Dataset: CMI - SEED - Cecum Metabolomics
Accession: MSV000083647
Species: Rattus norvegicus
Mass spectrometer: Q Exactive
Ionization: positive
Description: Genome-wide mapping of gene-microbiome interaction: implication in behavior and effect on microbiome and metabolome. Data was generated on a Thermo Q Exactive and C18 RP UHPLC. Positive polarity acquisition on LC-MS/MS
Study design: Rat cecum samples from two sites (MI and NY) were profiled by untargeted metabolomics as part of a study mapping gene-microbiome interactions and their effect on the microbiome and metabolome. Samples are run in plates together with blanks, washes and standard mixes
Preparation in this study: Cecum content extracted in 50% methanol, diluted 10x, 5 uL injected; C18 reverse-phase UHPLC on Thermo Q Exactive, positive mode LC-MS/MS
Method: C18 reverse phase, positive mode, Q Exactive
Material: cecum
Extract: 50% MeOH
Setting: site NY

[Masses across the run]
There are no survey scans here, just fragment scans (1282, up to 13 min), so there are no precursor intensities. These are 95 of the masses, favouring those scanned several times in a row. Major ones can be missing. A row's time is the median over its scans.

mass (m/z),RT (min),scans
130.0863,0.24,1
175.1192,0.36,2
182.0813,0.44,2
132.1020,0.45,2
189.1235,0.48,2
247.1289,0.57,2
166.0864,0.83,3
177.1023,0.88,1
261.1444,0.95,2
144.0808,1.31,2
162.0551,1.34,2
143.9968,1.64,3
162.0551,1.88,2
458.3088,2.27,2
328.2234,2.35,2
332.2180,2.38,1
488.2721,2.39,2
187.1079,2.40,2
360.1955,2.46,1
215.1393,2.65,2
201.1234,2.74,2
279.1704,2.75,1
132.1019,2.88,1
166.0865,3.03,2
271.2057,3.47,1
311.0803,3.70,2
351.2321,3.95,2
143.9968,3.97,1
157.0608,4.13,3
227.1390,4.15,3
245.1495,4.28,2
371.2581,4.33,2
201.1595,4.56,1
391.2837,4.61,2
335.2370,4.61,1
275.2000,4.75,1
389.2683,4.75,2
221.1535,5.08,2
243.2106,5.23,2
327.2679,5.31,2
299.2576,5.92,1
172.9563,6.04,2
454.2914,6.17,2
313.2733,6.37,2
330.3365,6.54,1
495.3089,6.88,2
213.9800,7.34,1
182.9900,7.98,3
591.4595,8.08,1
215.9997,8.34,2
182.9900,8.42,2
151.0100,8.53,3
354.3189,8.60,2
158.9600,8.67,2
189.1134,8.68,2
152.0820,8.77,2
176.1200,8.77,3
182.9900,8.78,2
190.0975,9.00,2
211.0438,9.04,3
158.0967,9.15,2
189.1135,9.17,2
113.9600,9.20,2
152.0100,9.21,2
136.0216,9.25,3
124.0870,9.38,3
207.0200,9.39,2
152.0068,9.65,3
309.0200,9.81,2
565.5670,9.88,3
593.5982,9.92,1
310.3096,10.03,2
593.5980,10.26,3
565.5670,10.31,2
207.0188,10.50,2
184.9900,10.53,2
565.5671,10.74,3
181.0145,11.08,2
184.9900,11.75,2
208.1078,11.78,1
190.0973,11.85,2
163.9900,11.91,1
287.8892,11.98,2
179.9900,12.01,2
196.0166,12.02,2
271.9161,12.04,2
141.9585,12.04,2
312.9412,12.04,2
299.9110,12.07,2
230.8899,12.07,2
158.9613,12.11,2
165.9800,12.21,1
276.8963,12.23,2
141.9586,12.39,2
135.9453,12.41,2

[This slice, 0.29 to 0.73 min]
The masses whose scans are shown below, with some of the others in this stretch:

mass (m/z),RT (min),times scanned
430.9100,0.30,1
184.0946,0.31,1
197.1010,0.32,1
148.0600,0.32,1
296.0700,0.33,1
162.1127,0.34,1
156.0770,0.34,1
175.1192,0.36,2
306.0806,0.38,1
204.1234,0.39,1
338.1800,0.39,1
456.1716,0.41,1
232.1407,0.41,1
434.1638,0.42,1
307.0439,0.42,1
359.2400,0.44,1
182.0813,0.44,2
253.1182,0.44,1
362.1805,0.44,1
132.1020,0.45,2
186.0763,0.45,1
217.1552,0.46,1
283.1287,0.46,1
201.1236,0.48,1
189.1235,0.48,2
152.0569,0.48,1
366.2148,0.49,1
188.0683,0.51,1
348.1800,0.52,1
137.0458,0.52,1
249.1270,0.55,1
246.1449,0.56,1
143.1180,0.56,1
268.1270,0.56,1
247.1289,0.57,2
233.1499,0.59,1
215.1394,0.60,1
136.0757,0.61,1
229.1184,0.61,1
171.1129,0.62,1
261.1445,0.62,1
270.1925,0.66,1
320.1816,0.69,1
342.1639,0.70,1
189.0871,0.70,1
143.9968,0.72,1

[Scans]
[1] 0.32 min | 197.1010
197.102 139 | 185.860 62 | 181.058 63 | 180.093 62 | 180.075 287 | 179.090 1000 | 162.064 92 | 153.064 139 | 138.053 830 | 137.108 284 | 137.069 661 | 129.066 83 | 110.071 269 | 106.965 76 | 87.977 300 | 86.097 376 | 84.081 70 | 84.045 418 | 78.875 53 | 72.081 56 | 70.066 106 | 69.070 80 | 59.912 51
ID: [M+Na]+ of C6H14N4O2. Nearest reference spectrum Arginine, N=C(N)NCCCC(N)C(=O)O; the fit is partial, so an isomer is as likely.
Assigned peaks: 197.102 = C6H14N4NaO2+ precursor; 180.075 = C6H11N3NaO2+; 179.090 = C6H12N4NaO+; 138.053 = C5H9NNaO2+; 137.069 = C5H10N2NaO+; 110.071 = C5H8N3+

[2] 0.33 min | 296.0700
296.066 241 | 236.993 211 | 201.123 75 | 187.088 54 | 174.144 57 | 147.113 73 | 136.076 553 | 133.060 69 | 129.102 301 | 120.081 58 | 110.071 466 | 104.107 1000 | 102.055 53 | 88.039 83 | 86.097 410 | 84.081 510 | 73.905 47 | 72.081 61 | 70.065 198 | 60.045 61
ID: Formula C12H13N3O4S ([M+H]+), rings plus double bonds: 8. No structure assigned.
Assigned peaks: 136.076 = C8H10NO+; 133.060 = C4H9N2O3+; 120.081 = C8H10N+; 110.071 = C5H8N3+; 102.055 = C4H8NO2+; 88.039 = C3H6NO2+; 84.081 = C5H10N+; 72.081 = C4H10N+; 70.065 = C4H8N+; 60.045 = C2H6NO+

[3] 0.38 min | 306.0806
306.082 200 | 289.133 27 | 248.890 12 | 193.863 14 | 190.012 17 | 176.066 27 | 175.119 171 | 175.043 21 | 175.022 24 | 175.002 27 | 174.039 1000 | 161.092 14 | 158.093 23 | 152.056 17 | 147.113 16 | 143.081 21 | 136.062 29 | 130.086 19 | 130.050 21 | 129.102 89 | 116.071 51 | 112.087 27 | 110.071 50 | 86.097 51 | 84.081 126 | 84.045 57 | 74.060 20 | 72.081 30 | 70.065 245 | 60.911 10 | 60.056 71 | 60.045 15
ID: Ion C10H13N5NaO5+, likely [M+Na]+ of C10H13N5O5; structure open. This scan alone may not settle the call.
Structure candidates for C10H13N5O5 [M+Na]+, most likely first: Guanosine, Nc1nc2c(ncn2C2OC(CO)C(O)C2O)c(=O)[nH]1, p=0.19; O=c1[nH]c(NC2OCC(O)C(O)C2O)nc2nc[nH]c12, p=0.06; other, p=0.75
Assigned peaks: 306.082 = C10H13N5NaO5+ precursor; 174.039 = C5H5N5NaO+; 116.071 = C5H10NO2+; 110.071 = C5H8N3+; 84.081 = C5H10N+; 84.045 = C4H6NO+; 70.065 = C4H8N+

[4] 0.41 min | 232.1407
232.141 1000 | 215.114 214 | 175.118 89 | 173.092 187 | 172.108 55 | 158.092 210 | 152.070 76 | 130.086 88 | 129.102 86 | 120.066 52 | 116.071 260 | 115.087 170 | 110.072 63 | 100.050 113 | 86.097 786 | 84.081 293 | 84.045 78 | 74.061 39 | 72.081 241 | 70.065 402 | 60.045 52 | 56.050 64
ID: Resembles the [M+H]+ spectrum of isoleucylarginine (CCC(C)C(N)C(=O)NC(CCCN=C(N)N)C(=O)O, m/z 288.2030); the precursor differs by -C4H8. Ion C8H18N5O3+, neutral C8H17N5O3. The scaffold is a hypothesis.
Assigned peaks: 232.141 = C8H18N5O3+ precursor; 215.114 = C8H15N4O3+; 175.118 = C6H15N4O2+; 173.092 = C7H13N2O3+; 172.108 = C7H14N3O2+; 158.092 = C6H12N3O2+; 130.086 = C6H12NO2+; 129.102 = C6H13N2O+; 116.071 = C5H10NO2+; 115.087 = C5H11N2O+; 110.072 = C5H8N3+; 100.050 = C3H6N3O+; 86.097 = C5H12N+; 84.081 = C5H10N+; 84.045 = C4H6NO+; 72.081 = C4H10N+; 70.065 = C4H8N+; 56.050 = C3H6N+

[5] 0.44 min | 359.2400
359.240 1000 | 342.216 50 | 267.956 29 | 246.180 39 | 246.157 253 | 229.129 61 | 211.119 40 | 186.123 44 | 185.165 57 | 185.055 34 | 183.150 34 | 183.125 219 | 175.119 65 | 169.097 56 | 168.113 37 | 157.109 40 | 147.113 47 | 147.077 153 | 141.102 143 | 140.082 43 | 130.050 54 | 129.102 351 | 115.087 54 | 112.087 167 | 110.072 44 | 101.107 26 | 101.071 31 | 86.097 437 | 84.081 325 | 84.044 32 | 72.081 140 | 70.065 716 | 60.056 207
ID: Ion C15H31N6O4+, likely [M+H]+ of C15H30N6O4; structure open.
Assigned peaks: 359.240 = C15H31N6O4+ precursor; 229.129 = C9H17N4O3+; 211.119 = C9H15N4O2+; 185.165 = C10H21N2O+; 183.150 = C10H19N2O+; 175.119 = C6H15N4O2+; 169.097 = C8H13N2O2+; 168.113 = C8H14N3O+; 157.109 = C6H13N4O+; 147.113 = C6H15N2O2+; 147.077 = C5H11N2O3+; 141.102 = C7H13N2O+; 140.082 = C6H10N3O+; 130.050 = C5H8NO3+; 129.102 = C6H13N2O+; 115.087 = C5H11N2O+; 112.087 = C5H10N3+; 110.072 = C5H8N3+; 101.071 = C4H9N2O+; 86.097 = C5H12N+; 84.081 = C5H10N+; 84.044 = C4H6NO+; 72.081 = C4H10N+; 70.065 = C4H8N+

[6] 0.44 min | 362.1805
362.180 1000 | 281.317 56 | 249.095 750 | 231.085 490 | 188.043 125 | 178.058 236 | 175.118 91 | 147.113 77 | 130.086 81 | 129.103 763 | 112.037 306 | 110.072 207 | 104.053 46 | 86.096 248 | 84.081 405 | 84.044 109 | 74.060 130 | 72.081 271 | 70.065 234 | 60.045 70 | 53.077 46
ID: Ion C15H25N5NaO4+, likely [M+Na]+ of C15H25N5O4; structure open.
Structure candidates for C15H25N5O4 [M+Na]+, most likely first: CCC(C)C(NC(=O)C(Cc1cnc[nH]1)NC(=O)C(C)N)C(=O)O, p=0.06; CC(C)CC(NC(=O)C(Cc1cnc[nH]1)NC(=O)C(C)N)C(=O)O, p=0.04; other, p=0.90
Assigned peaks: 362.180 = C15H25N5NaO4+ precursor; 249.095 = C9H14N4NaO3+; 231.085 = C9H12N4NaO2+; 188.043 = C7H7N3NaO2+; 178.058 = C6H9N3NaO2+; 175.118 = C6H15N4O2+; 147.113 = C6H15N2O2+; 130.086 = C6H12NO2+; 129.103 = C6H13N2O+; 112.037 = C3H7NNaO2+; 110.072 = C5H8N3+; 86.096 = C5H12N+; 84.081 = C5H10N+; 84.044 = C4H6NO+; 74.060 = C3H8NO+; 72.081 = C4H10N+; 70.065 = C4H8N+; 60.045 = C2H6NO+

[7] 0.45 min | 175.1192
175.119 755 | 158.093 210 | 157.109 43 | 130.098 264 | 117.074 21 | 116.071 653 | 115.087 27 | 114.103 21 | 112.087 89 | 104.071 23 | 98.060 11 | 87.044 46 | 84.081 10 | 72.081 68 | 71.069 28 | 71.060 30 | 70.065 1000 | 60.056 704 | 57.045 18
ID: Comes out with scan 1, and together they fit one molecule, C6H14N4O2, as [M+Na]+ there and [M+H]+ here. Arginine, C6H14N4O2, [M+H]+, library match (level 2). SMILES N=C(N)NCCCC(N)C(=O)O.
Assigned peaks: 175.119 = C6H15N4O2+ precursor; 158.093 = C6H12N3O2+; 157.109 = C6H13N4O+; 130.098 = C5H12N3O+; 116.071 = C5H10NO2+ from *CCCC(N)C(=O)O; 115.087 = C5H11N2O+; 114.103 = C5H12N3+; 112.087 = C5H10N3+; 72.081 = C4H10N+; 70.065 = C4H8N+

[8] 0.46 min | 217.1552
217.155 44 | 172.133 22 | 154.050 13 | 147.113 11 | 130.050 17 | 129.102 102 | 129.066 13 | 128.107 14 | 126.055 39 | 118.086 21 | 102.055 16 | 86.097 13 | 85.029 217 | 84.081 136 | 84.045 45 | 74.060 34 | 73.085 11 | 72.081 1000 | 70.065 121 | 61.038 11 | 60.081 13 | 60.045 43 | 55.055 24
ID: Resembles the [M+H]+ spectrum of ValylIsoleucine (CCC(C)C(NC(=O)C(N)C(C)C)C(=O)O, m/z 231.1703); the precursor differs by -CH2. So [M+H]+ of C10H20N2O3. The scaffold is a hypothesis.
Assigned peaks: 217.155 = C10H21N2O3+ precursor; 129.102 = C6H13N2O+; 118.086 = C5H12NO2+; 102.055 = C4H8NO2+; 86.097 = C5H12N+; 84.081 = C5H10N+; 74.060 = C3H8NO+; 72.081 = C4H10N+; 70.065 = C4H8N+; 60.045 = C2H6NO+; 55.055 = C4H7+

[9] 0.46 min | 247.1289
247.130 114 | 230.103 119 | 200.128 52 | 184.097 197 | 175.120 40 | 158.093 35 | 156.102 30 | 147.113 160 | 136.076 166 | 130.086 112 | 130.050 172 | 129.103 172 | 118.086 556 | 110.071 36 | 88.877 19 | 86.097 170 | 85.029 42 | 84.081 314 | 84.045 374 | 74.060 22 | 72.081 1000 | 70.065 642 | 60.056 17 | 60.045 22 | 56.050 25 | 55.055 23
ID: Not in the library, but it fragments like Gamma-Glutamylalanine (CC(NC(=O)CCC(N)C(=O)O)C(=O)O) offset by +28.0313 = +C2H4. That gives C10H18N2O5 ([M+H]+). The link is tentative.
Assigned peaks: 247.130 = C10H19N2O5+ precursor; 230.103 = C10H16NO5+; 184.097 = C9H14NO3+; 156.102 = C8H14NO2+; 130.086 = C6H12NO2+; 130.050 = C5H8NO3+; 118.086 = C5H12NO2+; 85.029 = C4H5O2+; 84.081 = C5H10N+; 84.045 = C4H6NO+; 72.081 = C4H10N+; 70.065 = C4H8N+; 56.050 = C3H6N+; 55.055 = C4H7+

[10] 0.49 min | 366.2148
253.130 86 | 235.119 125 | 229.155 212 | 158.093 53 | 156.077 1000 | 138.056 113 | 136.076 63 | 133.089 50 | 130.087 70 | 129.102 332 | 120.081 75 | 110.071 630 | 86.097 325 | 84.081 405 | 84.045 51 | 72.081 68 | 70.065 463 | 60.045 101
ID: Tentatively CC(C)CC(N)C(=O)N1CCCC1C(=O)NC(Cc1cnc[nH]1)C(=O)O or a related isomer (C17H27N5O4, [M+H]+).
Structure candidates for C17H27N5O4 [M+H]+, most likely first: CC(C)CC(N)C(=O)N1CCCC1C(=O)NC(Cc1cnc[nH]1)C(=O)O, p=0.29; CCC(C)C(N)C(=O)N1CCCC1C(=O)NC(Cc1cnc[nH]1)C(=O)O, p=0.06; other, p=0.65
Assigned peaks: 253.130 = C11H17N4O3+; 235.119 = C11H15N4O2+; 229.155 = C11H21N2O3+; 158.093 = C6H12N3O2+; 156.077 = C6H10N3O2+; 138.056 = C7H8NO2+; 136.076 = C8H10NO+; 130.087 = C6H12NO2+; 129.102 = C6H13N2O+; 120.081 = C8H10N+; 110.071 = C5H8N3+; 86.097 = C5H12N+; 84.081 = C5H10N+; 84.045 = C4H6NO+; 72.081 = C4H10N+; 70.065 = C4H8N+; 60.045 = C2H6NO+

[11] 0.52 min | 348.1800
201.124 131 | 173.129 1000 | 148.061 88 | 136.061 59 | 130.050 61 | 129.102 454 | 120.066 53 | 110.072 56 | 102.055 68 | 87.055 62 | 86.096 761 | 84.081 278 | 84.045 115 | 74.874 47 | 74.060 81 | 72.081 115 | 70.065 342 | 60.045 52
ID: By mass alone: 173.129 C8H17N2O2+, 130.050 C5H8NO3+, 129.102 C6H13N2O+, 102.055 C4H8NO2+, 87.055 C3H7N2O+, 86.096 C5H12N+, 84.081 C5H10N+, 84.045 C4H6NO+, 74.060 C3H8NO+, 72.081 C4H10N+, 70.065 C4H8N+, 60.045 C2H6NO+. No formula scored well. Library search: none.

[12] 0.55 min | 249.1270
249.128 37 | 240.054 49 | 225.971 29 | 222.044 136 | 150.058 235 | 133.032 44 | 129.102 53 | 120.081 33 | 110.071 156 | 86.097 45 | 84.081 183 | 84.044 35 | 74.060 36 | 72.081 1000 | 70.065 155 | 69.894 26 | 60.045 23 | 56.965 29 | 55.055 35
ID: C10H20N2O3S, [M+H]+: CSCCC(NC(=O)C(N)C(C)C)C(=O)O or an isomer (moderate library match).
Assigned peaks: 249.128 = C10H21N2O3S+ precursor; 150.058 = C5H12NO2S+; 133.032 = C5H9O2S+; 86.097 = C5H12N+; 84.081 = C5H10N+; 84.044 = C4H6NO+; 72.081 = C4H10N+; 70.065 = C4H8N+; 55.055 = C4H7+

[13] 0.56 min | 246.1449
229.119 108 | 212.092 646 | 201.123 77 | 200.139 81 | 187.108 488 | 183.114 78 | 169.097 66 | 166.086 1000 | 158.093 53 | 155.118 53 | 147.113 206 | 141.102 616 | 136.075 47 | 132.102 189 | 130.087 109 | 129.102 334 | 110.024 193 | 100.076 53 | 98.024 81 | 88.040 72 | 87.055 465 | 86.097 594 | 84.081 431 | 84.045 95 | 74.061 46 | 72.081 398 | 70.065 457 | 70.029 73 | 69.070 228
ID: Tentatively Asn-Leu, CC(C)CC(NC(=O)C(N)CC(N)=O)C(=O)O or a related isomer (C10H19N3O4, [M+H]+).
Structure candidates for C10H19N3O4 [M+H]+, most likely first: Asn-Leu, CC(C)CC(NC(=O)C(N)CC(N)=O)C(=O)O, p=0.40; Asparaginyl-Isoleucine, CCC(C)C(NC(=O)C(N)CC(N)=O)C(=O)O, p=0.05; other, p=0.55
Assigned peaks: 229.119 = C10H17N2O4+; 201.123 = C9H17N2O3+; 200.139 = C9H18N3O2+; 187.108 = C8H15N2O3+; 183.114 = C9H15N2O2+; 169.097 = C8H13N2O2+; 166.086 = C9H12NO2+; 158.093 = C6H12N3O2+; 155.118 = C8H15N2O+; 147.113 = C6H15N2O2+; 141.102 = C7H13N2O+; 136.075 = C8H10NO+; 132.102 = C6H14NO2+; 130.087 = C6H12NO2+; 129.102 = C6H13N2O+; 110.024 = C5H4NO2+; 100.076 = C5H10NO+; 98.024 = C4H4NO2+; 88.040 = C3H6NO2+; 87.055 = C3H7N2O+; 86.097 = C5H12N+; 84.081 = C5H10N+; 84.045 = C4H6NO+; 74.061 = C3H8NO+; 72.081 = C4H10N+; 70.065 = C4H8N+; 70.029 = C3H4NO+; 69.070 = C5H9+

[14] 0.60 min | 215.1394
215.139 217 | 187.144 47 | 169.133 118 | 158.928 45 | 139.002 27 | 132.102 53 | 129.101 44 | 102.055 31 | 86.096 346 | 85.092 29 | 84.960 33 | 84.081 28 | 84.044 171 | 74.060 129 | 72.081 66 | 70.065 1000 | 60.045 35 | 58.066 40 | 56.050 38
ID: Tentative: H-Pro-Val-OH (C10H18N2O3, [M+H]+), CC(C)C(NC(=O)C1CCCN1)C(=O)O, or a close isomer.
Assigned peaks: 215.139 = C10H19N2O3+ precursor; 187.144 = C9H19N2O2+; 169.133 = C9H17N2O+; 129.101 = C6H13N2O+; 86.096 = C5H12N+; 84.081 = C5H10N+; 84.044 = C4H6NO+; 74.060 = C3H8NO+; 72.081 = C4H10N+; 70.065 = C4H8N+; 60.045 = C2H6NO+

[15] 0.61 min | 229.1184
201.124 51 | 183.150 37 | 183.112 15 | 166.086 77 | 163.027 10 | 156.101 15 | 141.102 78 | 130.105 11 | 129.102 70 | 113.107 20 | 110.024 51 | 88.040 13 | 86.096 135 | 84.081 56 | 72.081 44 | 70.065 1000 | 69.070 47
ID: Elutes with scan 13, and the two masses fit one molecule, C10H19N3O4, as [M+H]+ there and [M+H-NH3]+ here. So this ion is probably C10H17N2O4+.
Assigned peaks: 201.124 = C9H17N2O3+; 183.112 = C9H15N2O2+; 129.102 = C6H13N2O+; 88.040 = C3H6NO2+; 86.096 = C5H12N+; 84.081 = C5H10N+; 72.081 = C4H10N+; 70.065 = C4H8N+; 69.070 = C5H9+

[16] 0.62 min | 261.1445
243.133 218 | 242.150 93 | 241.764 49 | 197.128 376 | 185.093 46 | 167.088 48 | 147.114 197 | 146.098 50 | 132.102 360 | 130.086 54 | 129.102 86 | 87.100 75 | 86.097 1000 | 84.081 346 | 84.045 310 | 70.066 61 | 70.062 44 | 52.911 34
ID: Ion C11H21N2O5+, likely [M+H]+ of C11H20N2O5; structure open.
Structure candidates for C11H20N2O5 [M+H]+, most likely first: Glu-Leu, CC(C)CC(NC(=O)C(N)CCC(=O)O)C(=O)O, p=0.19; glutamylisoleucine, CCC(C)C(NC(=O)C(N)CCC(=O)O)C(=O)O, p=0.10; other, p=0.71
Assigned peaks: 243.133 = C11H19N2O4+; 197.128 = C10H17N2O2+; 185.093 = C8H13N2O3+; 147.114 = C6H15N2O2+; 132.102 = C6H14NO2+; 130.086 = C6H12NO2+; 129.102 = C6H13N2O+; 86.097 = C5H12N+; 84.081 = C5H10N+; 84.045 = C4H6NO+; 70.066 = C4H8N+

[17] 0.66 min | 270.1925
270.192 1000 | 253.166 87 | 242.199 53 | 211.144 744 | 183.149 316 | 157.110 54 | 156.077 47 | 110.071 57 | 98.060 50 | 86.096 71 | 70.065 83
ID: Ion C12H24N5O2+, likely [M+H]+ of C12H23N5O2; structure open.
Structure candidates for C12H23N5O2 [M+H]+, most likely first: cyclo(L-Leu-Arg), CC(C)CC1NC(=O)C(CCCNC(=N)N)NC1=O, p=0.44; CCC(C)C1NC(=O)C(CCCNC(=N)N)NC1=O (in silico), p=0.07; other, p=0.49
Assigned peaks: 270.192 = C12H24N5O2+ precursor; 253.166 = C12H21N4O2+; 211.144 = C11H19N2O2+; 183.149 = C10H19N2O+; 156.077 = C6H10N3O2+; 110.071 = C5H8N3+; 98.060 = C5H8NO+; 86.096 = C5H12N+; 70.065 = C4H8N+

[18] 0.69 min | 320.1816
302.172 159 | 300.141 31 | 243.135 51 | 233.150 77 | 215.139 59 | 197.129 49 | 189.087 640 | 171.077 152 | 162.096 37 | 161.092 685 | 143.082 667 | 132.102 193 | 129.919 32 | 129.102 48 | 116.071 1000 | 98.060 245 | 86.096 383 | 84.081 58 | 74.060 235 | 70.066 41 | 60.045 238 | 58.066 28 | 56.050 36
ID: Ion C13H26N3O6+, likely [M+H]+ of C13H25N3O6; structure open.
Structure candidates for C13H25N3O6 [M+H]+, most likely first: Ser-Thr-Ile, CCC(C)C(NC(=O)C(NC(=O)C(N)CO)C(C)O)C(=O)O, p=0.11; Ser-Thr-Leu, CC(C)CC(NC(=O)C(NC(=O)C(N)CO)C(C)O)C(=O)O, p=0.10; other, p=0.79
Assigned peaks: 302.172 = C13H24N3O5+; 243.135 = C11H19N2O4+; 233.150 = C10H21N2O4+; 215.139 = C10H19N2O3+; 197.129 = C10H17N2O2+; 189.087 = C7H13N2O4+; 171.077 = C7H11N2O3+; 161.092 = C6H13N2O3+; 143.082 = C6H11N2O2+; 132.102 = C6H14NO2+; 129.102 = C6H13N2O+; 116.071 = C5H10NO2+; 98.060 = C5H8NO+; 86.096 = C5H12N+; 84.081 = C5H10N+; 74.060 = C3H8NO+; 70.066 = C4H8N+; 60.045 = C2H6NO+

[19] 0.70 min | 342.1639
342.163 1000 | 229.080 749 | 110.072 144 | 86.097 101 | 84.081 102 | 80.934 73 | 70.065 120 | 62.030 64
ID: Elutes with scan 18, and together they fit one molecule, C13H25N3O6, as [M+H]+ there and [M+Na]+ here. The ion is then C13H25N3NaO6+.
Assigned peaks: 342.163 = C13H25N3NaO6+ precursor; 229.080 = C7H14N2NaO5+; 110.072 = C5H8N3+; 86.097 = C5H12N+; 84.081 = C5H10N+; 70.065 = C4H8N+

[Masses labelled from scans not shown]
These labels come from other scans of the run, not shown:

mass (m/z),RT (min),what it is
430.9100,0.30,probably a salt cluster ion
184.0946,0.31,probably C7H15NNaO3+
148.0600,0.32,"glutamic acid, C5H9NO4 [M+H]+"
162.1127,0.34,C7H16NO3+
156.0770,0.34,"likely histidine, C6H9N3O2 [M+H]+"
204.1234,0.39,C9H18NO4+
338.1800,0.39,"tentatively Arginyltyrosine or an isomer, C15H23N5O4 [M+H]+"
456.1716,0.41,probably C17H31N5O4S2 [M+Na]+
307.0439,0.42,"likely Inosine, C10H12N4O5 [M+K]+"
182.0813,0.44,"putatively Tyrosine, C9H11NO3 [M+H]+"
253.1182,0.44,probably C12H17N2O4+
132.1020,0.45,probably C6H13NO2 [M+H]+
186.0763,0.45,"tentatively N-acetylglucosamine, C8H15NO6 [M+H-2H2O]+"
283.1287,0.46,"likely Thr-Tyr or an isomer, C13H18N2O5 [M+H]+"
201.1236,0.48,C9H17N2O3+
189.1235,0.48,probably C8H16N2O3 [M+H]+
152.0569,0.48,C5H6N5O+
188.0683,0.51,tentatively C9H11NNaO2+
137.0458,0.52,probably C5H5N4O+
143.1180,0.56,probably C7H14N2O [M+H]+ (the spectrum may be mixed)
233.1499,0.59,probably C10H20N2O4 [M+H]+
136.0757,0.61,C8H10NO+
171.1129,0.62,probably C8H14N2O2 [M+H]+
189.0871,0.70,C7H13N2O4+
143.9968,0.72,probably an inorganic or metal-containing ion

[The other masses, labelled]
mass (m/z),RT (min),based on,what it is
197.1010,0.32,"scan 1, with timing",probably [M+Na]+ of the molecule that gives 175.1192 (putatively Arginine)
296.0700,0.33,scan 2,probably C12H13N3O4S [M+H]+
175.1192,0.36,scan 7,"putatively Arginine, C6H14N4O2 [M+H]+"
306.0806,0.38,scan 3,probably C10H13N5O5 [M+Na]+
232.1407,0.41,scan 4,probably C8H17N5O3 [M+H]+
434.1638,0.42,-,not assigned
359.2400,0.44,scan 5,probably C15H30N6O4 [M+H]+
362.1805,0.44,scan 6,probably C15H25N5O4 [M+Na]+
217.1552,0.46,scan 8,probably C10H20N2O3 [M+H]+
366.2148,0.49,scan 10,"tentatively CC(C)CC(N)C(=O)N1CCCC1C(=O)NC(Cc1cnc[nH]1)C(=O)O or an isomer, C17H27N5O4 [M+H]+"
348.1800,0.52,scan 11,not assigned
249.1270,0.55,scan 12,"tentatively CSCCC(NC(=O)C(N)C(C)C)C(=O)O or an isomer, C10H20N2O3S [M+H]+"
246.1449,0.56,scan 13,"tentatively Asn-Leu or an isomer, C10H19N3O4 [M+H]+"
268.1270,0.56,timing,probably [M+Na]+ of the molecule that gives 246.1449 (tentatively Asn-Leu or an isomer)
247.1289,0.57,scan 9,probably C10H18N2O5 [M+H]+
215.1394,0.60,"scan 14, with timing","tentatively H-Pro-Val-OH or an isomer, C10H18N2O3 [M+H]+, though it may just be [M+H-H2O]+ of the molecule that gives 233.1499 (C10H20N2O4)"
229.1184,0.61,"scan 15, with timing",probably [M+H-NH3]+ of the molecule that gives 246.1449 (tentatively Asn-Leu or an isomer)
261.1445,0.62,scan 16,probably C11H20N2O5 [M+H]+
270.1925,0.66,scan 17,probably C12H23N5O2 [M+H]+
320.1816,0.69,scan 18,probably C13H25N3O6 [M+H]+
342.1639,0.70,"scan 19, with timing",probably [M+Na]+ of the molecule that gives 320.1816 (C13H25N3O6)

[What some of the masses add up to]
- At 0.36 min, 2 masses probably come from one molecule, putatively Arginine (C6H14N4O2): 175.1192 [M+H]+ and 197.1010 [M+Na]+.
- At 0.56 min, 3 masses probably come from one molecule, tentatively Asn-Leu or an isomer (C10H19N3O4): 246.1449 [M+H]+, 268.1270 [M+Na]+ and 229.1184 [M+H-NH3]+.
- At 0.69 min, 2 masses probably come from one molecule, C13H25N3O6: 320.1816 [M+H]+ and 342.1639 [M+Na]+.